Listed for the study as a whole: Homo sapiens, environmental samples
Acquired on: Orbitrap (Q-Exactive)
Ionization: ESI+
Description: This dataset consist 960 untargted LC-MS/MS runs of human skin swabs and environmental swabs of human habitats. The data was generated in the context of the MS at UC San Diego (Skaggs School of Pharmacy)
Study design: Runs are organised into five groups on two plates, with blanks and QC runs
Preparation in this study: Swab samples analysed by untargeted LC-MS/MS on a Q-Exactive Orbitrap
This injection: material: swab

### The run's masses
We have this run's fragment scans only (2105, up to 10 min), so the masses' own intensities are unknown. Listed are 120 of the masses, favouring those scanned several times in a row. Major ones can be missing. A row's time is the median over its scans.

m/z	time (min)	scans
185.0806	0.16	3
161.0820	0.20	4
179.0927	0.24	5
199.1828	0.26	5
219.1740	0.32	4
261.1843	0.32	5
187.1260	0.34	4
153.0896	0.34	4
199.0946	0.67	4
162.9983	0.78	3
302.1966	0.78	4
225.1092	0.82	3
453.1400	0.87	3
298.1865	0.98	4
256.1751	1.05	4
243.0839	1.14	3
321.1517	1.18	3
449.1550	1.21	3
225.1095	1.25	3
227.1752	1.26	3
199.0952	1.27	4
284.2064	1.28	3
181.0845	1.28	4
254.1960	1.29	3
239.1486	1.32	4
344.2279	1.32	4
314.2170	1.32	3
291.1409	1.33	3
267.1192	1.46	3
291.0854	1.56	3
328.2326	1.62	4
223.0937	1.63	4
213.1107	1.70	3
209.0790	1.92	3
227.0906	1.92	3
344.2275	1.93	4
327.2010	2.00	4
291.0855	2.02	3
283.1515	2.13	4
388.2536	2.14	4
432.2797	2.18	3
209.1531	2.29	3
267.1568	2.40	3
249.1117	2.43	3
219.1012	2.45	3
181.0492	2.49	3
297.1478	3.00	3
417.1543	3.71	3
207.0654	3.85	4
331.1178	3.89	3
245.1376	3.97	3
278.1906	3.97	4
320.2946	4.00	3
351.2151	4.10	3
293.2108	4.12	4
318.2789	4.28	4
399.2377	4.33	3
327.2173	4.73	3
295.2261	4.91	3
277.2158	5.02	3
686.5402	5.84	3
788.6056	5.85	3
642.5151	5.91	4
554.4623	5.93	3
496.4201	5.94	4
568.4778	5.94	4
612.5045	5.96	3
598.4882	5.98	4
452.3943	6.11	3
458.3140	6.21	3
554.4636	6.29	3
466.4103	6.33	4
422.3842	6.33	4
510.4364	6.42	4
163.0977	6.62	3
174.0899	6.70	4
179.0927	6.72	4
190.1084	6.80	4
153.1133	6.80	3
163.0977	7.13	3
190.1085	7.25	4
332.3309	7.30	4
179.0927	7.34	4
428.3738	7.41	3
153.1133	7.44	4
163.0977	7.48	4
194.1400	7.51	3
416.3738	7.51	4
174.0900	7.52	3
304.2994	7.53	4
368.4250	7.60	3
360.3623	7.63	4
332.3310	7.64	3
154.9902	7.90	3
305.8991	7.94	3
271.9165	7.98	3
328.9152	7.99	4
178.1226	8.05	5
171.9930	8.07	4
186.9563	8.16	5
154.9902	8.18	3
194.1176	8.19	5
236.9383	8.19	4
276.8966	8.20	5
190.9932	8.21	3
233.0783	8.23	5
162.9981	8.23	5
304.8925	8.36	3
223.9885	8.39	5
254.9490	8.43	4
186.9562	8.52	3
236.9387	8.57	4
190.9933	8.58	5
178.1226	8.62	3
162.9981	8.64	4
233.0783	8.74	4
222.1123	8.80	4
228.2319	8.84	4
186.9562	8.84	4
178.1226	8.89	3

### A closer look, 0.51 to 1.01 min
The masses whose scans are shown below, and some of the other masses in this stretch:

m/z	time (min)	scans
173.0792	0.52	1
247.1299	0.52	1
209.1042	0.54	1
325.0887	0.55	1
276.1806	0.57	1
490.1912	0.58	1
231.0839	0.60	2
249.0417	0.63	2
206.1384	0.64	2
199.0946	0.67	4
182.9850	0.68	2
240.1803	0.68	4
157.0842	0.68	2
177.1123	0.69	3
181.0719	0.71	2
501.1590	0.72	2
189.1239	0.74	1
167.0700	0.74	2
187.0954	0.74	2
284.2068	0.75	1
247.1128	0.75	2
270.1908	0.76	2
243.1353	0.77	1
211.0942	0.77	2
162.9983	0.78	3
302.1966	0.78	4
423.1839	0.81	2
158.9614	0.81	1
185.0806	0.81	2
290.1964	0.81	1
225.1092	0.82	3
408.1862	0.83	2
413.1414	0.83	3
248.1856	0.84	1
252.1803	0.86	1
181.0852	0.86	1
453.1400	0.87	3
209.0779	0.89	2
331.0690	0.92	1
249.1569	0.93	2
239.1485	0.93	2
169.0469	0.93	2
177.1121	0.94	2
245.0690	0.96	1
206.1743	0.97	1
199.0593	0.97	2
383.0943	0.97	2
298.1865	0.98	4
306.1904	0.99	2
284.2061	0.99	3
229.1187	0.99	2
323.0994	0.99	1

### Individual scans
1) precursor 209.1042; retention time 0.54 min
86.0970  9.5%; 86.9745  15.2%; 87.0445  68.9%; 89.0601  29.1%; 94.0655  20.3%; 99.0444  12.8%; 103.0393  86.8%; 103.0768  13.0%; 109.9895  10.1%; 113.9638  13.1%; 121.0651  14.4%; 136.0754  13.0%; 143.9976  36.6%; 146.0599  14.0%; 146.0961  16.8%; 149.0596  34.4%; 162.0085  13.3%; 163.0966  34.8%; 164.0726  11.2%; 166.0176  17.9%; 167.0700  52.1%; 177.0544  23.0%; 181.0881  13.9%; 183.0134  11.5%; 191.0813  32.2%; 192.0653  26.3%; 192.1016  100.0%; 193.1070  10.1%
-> By mass alone: 146.0961 C10H12N+, 103.0393 C4H7O3+, 94.0655 C6H8N+, 89.0601 C4H9O2+, 87.0445 C4H7O2+, 86.0970 C5H12N+. Often a marker: 89.0601 (polyethylene glycol unit); isomers are possible.

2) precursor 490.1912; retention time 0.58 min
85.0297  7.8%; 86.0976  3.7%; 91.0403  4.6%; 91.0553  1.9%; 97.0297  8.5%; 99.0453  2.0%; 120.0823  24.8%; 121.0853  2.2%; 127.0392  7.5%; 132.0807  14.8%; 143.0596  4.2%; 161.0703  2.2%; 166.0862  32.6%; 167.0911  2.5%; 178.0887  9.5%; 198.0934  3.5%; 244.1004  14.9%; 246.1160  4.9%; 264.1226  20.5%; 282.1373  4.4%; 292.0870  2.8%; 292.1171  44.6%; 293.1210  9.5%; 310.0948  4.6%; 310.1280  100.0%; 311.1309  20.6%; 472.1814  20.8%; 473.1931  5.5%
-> Likely formula C21H31NO12 ([M+H]+, ion C21H32NO12+). (p = 0.92). Class: Carboxylic acids and derivatives. This scan alone may not settle the call.
Peak formulas, by exact mass: 127.0392 C6H7O3+; 132.0807 C9H10N+; 166.0862 C9H12NO2+; 264.1226 C14H18NO4+; 292.1171 C15H18NO5+; 310.1280 C15H20NO6+; 472.1814 C21H30NO11+ (H2O lost)

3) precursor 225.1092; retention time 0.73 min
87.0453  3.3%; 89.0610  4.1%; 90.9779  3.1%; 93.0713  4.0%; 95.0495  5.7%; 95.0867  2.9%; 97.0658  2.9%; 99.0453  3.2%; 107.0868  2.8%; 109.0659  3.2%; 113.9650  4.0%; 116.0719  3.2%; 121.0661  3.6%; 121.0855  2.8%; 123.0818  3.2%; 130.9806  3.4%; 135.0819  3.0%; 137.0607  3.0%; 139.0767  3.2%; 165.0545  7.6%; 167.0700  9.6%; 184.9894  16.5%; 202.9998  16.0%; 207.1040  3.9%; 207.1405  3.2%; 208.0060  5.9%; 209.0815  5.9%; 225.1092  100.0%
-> By mass alone: 121.0855 C5H13O3+.

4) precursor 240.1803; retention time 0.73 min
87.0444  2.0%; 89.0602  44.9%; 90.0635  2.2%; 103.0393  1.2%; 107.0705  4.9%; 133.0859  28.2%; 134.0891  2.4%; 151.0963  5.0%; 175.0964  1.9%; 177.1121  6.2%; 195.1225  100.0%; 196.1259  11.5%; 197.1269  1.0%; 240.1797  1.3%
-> [M+NH4]+ of C10H22O5, probably 3,6,9,12-Tetraoxatetradecan-1-ol, CCOCCOCCOCCOCCO. (p = 0.73). Class: Organooxygen compounds.
Possible structures for C10H22O5 [M+NH4]+ (probability): 3,6,9,12-Tetraoxatetradecan-1-ol, CCOCCOCCOCCOCCO, p=73%; none of these, p=27%
Peak formulas, by exact mass: 89.0602 C4H9O2+; 107.0705 C4H11O3+ (*OCCOCCO); 151.0963 C6H15O4+ (*OCCOCCOCCO); 177.1121 C8H17O4+; 195.1225 C8H19O5+ (C2H7N lost); 240.1797 C10H26NO5+ precursor

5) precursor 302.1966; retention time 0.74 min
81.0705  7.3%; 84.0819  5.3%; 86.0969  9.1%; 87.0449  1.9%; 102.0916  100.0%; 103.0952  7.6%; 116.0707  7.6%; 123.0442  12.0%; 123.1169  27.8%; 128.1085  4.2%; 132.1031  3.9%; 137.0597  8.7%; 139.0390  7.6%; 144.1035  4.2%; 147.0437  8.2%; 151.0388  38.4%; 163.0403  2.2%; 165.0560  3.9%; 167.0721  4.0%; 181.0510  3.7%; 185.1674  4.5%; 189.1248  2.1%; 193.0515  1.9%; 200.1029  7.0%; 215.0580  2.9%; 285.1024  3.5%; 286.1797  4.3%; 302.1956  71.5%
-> Tentatively CC1(C)CC(OC(=O)CCC(=O)O)CC(C)(C)N1CCO (C15H27NO5, [M+H]+). (p = 0.70).
Possible structures for C15H27NO5 [M+H]+ (probability): CC1(C)CC(OC(=O)CCC(=O)O)CC(C)(C)N1CCO, p=70%; none of these, p=30%
Peak formulas, by exact mass: 81.0705 C6H9+; 86.0969 C5H12N+; 102.0916 C5H12NO+; 116.0707 C5H10NO2+; 123.0442 C7H7O2+; 123.1169 C9H15+; 137.0597 C8H9O2+; 139.0390 C7H7O3+; 147.0437 C9H7O2+; 151.0388 C8H7O3+; 302.1956 C15H28NO5+ precursor

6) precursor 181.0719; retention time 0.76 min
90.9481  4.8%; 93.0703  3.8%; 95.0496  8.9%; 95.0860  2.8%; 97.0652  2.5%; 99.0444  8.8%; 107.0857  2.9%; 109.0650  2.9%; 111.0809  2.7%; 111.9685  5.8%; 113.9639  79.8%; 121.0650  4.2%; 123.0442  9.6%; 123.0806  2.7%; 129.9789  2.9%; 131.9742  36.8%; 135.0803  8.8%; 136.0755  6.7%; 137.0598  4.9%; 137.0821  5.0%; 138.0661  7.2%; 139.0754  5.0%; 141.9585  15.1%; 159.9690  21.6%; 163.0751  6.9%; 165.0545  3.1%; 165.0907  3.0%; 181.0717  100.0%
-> Best ion formula, uncertain: C7H9N4O2+. Some main peaks are unassigned, so the spectrum may be mixed.

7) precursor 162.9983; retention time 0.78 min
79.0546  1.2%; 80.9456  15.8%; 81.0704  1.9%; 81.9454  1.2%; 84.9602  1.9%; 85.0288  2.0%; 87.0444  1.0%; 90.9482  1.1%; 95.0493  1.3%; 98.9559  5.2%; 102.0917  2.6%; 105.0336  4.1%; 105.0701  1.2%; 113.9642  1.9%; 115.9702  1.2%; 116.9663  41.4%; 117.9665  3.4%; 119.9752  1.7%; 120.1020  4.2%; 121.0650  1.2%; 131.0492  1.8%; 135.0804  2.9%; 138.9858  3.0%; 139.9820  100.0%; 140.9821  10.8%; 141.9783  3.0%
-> Reads as inorganic or metal-containing ion. (p = 0.80)

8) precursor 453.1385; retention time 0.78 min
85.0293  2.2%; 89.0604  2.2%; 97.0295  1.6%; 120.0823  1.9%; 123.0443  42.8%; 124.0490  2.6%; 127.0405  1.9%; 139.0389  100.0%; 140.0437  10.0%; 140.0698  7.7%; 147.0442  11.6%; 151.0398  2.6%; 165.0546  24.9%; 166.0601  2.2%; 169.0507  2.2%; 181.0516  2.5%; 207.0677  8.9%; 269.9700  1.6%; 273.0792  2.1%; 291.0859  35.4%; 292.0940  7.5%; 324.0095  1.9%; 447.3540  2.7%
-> [M+H]+ of C21H24O11; a weak lead is Catechin 7-O-glucopyranoside, OCC1OC(Oc2cc(O)c3c(c2)OC(c2ccc(O)c(O)c2)C(O)C3)C(O)C(O)C1O or something close to it. (p = 0.50). Class: Flavonoids.
Peak formulas, by exact mass: 123.0443 C7H7O2+; 139.0389 C7H7O3+; 147.0442 C9H7O2+; 165.0546 C9H9O3+; 291.0859 C15H15O6+

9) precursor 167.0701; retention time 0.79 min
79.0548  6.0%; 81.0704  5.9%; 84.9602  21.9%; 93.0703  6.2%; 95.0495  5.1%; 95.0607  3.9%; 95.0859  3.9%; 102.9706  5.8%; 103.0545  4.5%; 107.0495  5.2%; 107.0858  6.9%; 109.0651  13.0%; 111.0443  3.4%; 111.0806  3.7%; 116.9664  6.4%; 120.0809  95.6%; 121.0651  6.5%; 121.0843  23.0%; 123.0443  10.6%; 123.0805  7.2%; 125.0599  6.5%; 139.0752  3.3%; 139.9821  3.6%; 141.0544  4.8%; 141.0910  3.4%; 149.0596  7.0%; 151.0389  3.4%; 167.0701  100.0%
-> By mass alone: 125.0599 C7H9O2+, 123.0805 C8H11O+, 123.0443 C7H7O2+, 121.0651 C8H9O+, 109.0651 C7H9O+, 107.0858 C8H11+, 107.0495 C7H7O+, 95.0495 C6H7O+, 93.0703 C7H9+, 81.0704 C6H9+, 79.0548 C6H7+.

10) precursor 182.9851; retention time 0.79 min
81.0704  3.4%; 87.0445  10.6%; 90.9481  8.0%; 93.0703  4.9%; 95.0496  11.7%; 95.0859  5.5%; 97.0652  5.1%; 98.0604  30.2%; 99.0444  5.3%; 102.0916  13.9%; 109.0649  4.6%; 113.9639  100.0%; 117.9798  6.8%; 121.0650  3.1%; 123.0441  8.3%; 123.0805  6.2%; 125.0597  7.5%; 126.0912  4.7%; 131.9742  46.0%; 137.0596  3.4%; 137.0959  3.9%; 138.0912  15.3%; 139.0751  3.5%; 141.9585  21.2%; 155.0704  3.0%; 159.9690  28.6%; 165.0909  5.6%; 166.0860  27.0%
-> Reads as iron adduct ion (FeC5H7N2O2+). This scan alone may not settle the call. (p = 0.92)

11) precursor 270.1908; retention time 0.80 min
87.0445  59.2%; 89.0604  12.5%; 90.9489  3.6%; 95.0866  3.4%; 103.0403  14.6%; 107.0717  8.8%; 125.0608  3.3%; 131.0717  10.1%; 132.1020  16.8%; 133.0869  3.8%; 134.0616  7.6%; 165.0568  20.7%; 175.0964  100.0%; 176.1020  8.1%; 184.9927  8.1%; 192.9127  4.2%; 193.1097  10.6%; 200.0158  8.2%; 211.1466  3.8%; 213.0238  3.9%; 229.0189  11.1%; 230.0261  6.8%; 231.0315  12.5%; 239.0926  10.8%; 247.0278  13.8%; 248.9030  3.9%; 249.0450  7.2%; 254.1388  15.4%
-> Likely formula C11H24O6 ([M+NH4]+, ion C11H28NO6+). This scan alone may not settle the call. (p = 0.74).
Peak formulas, by exact mass: 87.0445 C4H7O2+; 89.0604 C4H9O2+; 175.0964 C8H15O4+

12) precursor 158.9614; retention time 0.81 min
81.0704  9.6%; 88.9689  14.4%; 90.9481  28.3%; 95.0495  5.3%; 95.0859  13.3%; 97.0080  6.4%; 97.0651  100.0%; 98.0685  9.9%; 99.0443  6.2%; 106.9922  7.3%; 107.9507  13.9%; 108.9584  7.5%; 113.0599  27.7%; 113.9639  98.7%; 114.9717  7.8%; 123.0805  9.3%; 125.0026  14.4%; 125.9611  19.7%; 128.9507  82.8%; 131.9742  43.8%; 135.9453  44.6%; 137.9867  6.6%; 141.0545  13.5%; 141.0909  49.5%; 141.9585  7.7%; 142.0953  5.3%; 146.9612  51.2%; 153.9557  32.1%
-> Reads as salt cluster ion. (p = 0.80)

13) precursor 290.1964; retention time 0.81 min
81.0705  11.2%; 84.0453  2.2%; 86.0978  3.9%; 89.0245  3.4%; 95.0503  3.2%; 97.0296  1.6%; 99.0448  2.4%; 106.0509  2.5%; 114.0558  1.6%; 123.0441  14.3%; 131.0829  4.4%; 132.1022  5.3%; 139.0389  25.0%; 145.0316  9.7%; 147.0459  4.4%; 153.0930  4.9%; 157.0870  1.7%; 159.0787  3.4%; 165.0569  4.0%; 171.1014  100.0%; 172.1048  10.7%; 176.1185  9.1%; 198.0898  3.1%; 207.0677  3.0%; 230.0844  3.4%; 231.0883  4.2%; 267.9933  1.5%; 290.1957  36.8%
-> Tentative formulas, best first: C14H28NO5+ 0.48. By mass alone: 132.1022 C6H14NO2+, 81.0705 C6H9+.

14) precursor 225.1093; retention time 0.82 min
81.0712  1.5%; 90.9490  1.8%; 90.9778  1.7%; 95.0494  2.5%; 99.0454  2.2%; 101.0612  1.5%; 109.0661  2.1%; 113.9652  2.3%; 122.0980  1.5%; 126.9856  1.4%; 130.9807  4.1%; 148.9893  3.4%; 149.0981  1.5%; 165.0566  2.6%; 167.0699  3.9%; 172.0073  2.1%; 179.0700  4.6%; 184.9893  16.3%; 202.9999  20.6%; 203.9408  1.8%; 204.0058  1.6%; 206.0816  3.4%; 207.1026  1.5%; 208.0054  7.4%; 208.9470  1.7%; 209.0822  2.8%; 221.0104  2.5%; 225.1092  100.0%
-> Best ion formula, uncertain: C10H18NaO4+. This scan alone may not settle the call.

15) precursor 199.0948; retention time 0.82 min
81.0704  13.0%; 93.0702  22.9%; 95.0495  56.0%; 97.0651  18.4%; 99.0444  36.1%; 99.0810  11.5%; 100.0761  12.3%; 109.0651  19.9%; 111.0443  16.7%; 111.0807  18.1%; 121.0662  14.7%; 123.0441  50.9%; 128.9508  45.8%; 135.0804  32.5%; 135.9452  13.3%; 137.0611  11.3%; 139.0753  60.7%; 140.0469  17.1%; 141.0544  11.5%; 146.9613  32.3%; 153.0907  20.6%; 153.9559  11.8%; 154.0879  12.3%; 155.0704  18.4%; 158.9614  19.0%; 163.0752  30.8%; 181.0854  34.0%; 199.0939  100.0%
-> Losses from the precursor: H2O to 181.0854, 2 H2O to 163.0752, C2H4O2 to 139.0753, CH2O2 + H2O to 135.0804. By mass alone: 155.0704 C8H11O3+, 123.0441 C7H7O2+, 111.0807 C7H11O+, 111.0443 C6H7O2+, 99.0810 C6H11O+, 97.0651 C6H9O+.

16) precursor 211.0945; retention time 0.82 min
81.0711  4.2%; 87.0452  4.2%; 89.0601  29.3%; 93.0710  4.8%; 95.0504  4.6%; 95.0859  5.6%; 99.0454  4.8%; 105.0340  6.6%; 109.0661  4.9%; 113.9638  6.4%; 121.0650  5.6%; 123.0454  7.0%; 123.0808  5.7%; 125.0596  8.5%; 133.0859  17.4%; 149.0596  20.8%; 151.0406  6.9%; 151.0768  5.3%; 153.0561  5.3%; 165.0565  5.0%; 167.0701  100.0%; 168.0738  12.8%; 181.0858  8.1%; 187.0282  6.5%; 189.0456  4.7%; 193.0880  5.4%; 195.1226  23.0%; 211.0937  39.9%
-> Best ion formula, uncertain: C9H16NaO4+. This scan alone may not settle the call.

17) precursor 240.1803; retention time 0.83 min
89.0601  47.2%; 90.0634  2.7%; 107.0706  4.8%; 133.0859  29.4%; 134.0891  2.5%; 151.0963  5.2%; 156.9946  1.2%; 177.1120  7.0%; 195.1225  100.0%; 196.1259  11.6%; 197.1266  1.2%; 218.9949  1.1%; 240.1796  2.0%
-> [M+NH4]+ of C10H22O5, probably 3,6,9,12-Tetraoxatetradecan-1-ol, CCOCCOCCOCCOCCO. (p = 0.73). Class: Organooxygen compounds.
Possible structures for C10H22O5 [M+NH4]+ (probability): 3,6,9,12-Tetraoxatetradecan-1-ol, CCOCCOCCOCCOCCO, p=73%; none of these, p=27%
Peak formulas, by exact mass: 89.0601 C4H9O2+; 107.0706 C4H11O3+ (*OCCOCCO); 151.0963 C6H15O4+ (*OCCOCCOCCO); 177.1120 C8H17O4+; 195.1225 C8H19O5+ (C2H7N lost); 240.1796 C10H26NO5+ precursor

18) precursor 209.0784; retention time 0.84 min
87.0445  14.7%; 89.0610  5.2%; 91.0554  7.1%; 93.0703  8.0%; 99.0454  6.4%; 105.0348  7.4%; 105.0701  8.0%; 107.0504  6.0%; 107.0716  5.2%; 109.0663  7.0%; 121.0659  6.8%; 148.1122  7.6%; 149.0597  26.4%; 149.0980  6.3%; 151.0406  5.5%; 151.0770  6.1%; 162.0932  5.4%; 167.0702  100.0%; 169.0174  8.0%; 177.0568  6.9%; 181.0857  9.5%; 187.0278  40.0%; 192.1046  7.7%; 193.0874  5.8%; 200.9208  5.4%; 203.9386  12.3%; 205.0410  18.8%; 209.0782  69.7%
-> Best ion formula, uncertain: C9H14NaO4+. This scan alone may not settle the call. (p = 0.72).
Peak formulas, by exact mass: 87.0445 C4H7O2+; 93.0703 C7H9+; 105.0701 C8H9+; 121.0659 C8H9O+; 149.0597 C9H9O2+; 167.0702 C9H11O3+; 209.0782 C9H14NaO4+ precursor

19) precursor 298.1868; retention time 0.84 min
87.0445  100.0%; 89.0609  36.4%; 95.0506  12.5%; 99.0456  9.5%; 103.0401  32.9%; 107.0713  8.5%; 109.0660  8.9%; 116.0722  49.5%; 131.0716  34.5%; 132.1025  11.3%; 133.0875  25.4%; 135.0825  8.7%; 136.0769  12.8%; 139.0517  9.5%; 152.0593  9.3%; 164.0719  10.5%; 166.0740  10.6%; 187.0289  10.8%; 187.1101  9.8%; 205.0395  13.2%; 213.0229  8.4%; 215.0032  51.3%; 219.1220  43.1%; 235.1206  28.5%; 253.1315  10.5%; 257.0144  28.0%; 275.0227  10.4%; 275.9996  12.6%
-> Best ion formula, uncertain: C12H28NO7+. This scan alone may not settle the call.

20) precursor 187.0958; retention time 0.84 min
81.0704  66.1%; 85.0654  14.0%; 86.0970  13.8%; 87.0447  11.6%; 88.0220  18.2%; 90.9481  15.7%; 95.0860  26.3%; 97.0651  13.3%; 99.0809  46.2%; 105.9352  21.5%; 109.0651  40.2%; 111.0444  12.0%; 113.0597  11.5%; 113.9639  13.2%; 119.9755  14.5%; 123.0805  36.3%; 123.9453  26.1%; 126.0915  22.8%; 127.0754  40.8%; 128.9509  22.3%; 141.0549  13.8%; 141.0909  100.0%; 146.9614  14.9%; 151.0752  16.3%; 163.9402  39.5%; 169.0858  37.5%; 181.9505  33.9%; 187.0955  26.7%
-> Losses from the precursor: H2O to 169.0858, CH2O2 to 141.0909, C2H4O2 to 127.0754, CH2O2 + H2O to 123.0805. By mass alone: 141.0549 C7H9O3+, 127.0754 C7H11O2+, 126.0915 C7H12NO+, 123.0805 C8H11O+, 111.0444 C6H7O2+, 109.0651 C7H9O+, 99.0809 C6H11O+, 97.0651 C6H9O+, 95.0860 C7H11+, 87.0447 C4H7O2+, 85.0654 C5H9O+, 81.0704 C6H9+.

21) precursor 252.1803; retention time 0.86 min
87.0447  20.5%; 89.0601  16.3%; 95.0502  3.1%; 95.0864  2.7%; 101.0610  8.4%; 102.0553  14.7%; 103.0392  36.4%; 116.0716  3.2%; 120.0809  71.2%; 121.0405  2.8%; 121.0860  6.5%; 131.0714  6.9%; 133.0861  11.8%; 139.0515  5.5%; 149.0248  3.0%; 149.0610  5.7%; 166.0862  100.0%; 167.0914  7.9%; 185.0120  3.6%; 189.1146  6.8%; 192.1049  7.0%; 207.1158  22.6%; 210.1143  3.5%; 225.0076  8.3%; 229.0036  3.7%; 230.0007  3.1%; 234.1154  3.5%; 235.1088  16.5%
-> By mass alone: 89.0601 C4H9O2+. Often a marker: 89.0601 (polyethylene glycol unit); isomers are possible.

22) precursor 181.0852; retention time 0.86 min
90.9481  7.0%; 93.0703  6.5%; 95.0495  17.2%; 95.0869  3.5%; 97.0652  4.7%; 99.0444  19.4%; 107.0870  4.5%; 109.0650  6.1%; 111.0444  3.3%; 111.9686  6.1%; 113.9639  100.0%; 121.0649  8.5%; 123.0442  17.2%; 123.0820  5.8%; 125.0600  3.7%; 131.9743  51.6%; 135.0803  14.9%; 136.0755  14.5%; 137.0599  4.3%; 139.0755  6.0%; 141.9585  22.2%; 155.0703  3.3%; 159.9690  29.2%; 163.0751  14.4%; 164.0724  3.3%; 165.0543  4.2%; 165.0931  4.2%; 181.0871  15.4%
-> Best ion formula, uncertain: C10H13O3+. Some main peaks are unassigned, so the spectrum may be mixed.

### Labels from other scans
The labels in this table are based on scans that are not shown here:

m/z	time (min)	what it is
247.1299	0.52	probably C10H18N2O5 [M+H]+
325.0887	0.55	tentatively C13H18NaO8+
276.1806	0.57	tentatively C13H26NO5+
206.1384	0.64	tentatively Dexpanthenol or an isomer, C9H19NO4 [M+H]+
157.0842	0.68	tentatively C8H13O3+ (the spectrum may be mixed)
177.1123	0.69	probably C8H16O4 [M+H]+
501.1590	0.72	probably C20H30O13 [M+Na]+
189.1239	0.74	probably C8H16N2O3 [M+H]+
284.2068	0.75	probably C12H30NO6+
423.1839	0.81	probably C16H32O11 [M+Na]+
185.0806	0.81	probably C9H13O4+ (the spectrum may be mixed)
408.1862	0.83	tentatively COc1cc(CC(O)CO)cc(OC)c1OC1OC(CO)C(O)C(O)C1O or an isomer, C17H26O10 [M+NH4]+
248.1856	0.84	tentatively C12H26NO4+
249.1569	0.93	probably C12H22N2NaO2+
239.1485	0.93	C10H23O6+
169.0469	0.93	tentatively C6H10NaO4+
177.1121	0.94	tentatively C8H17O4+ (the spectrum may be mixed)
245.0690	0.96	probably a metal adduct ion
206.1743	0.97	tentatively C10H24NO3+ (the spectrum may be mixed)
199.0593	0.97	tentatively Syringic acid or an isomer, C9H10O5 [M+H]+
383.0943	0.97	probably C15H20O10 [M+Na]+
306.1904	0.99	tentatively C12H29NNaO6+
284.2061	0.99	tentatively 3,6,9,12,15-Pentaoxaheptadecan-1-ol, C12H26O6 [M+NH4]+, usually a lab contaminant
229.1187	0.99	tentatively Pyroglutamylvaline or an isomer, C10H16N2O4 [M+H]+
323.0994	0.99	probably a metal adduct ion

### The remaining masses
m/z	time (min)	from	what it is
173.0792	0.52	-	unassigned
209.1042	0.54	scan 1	unassigned
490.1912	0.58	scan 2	probably C21H31NO12 [M+H]+
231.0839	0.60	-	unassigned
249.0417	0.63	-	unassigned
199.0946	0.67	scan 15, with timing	probably [M+Na]+ of the molecule that gives 177.1123 (C8H16O4)
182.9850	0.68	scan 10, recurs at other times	probably an iron adduct ion (perhaps background, or a peak's tail)
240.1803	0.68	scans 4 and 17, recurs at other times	likely 3,6,9,12-Tetraoxatetradecan-1-ol, C10H22O5 [M+NH4]+, usually a lab contaminant (perhaps background, or a peak's tail)
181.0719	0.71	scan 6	tentatively C7H9N4O2+ (the spectrum may be mixed)
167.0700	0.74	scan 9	unassigned
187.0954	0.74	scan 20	unassigned
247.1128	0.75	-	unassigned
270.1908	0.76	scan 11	probably C11H24O6 [M+NH4]+
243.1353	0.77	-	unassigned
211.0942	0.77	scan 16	tentatively C9H16NaO4+
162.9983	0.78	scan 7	probably an inorganic or metal-containing ion
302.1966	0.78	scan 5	tentatively CC1(C)CC(OC(=O)CCC(=O)O)CC(C)(C)N1CCO, C15H27NO5 [M+H]+, usually a lab contaminant
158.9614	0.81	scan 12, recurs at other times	probably a salt cluster ion (perhaps background, or a peak's tail)
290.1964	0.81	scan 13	unassigned
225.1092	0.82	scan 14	tentatively C10H18NaO4+
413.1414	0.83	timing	probably [M+Na]+ of the molecule that gives 408.1862 (tentatively COc1cc(CC(O)CO)cc(OC)c1OC1OC(CO)C(O)C(O)C1O or an isomer)
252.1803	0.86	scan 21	unassigned
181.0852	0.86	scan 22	tentatively C10H13O3+ (the spectrum may be mixed)
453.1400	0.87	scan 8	tentatively Catechin 7-O-glucopyranoside or an isomer, C21H24O11 [M+H]+
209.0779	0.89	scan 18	tentatively C9H14NaO4+
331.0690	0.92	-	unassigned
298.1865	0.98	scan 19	tentatively C12H28NO7+

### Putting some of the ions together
- At 0.69 min, 2 masses probably come from one molecule, C8H16O4: 177.1123 [M+H]+ and 199.0946 [M+Na]+.
- At 0.83 min, 2 masses probably come from one molecule, tentatively COc1cc(CC(O)CO)cc(OC)c1OC1OC(CO)C(O)C(O)C1O or an isomer (C17H26O10): 408.1862 [M+NH4]+ and 413.1414 [M+Na]+.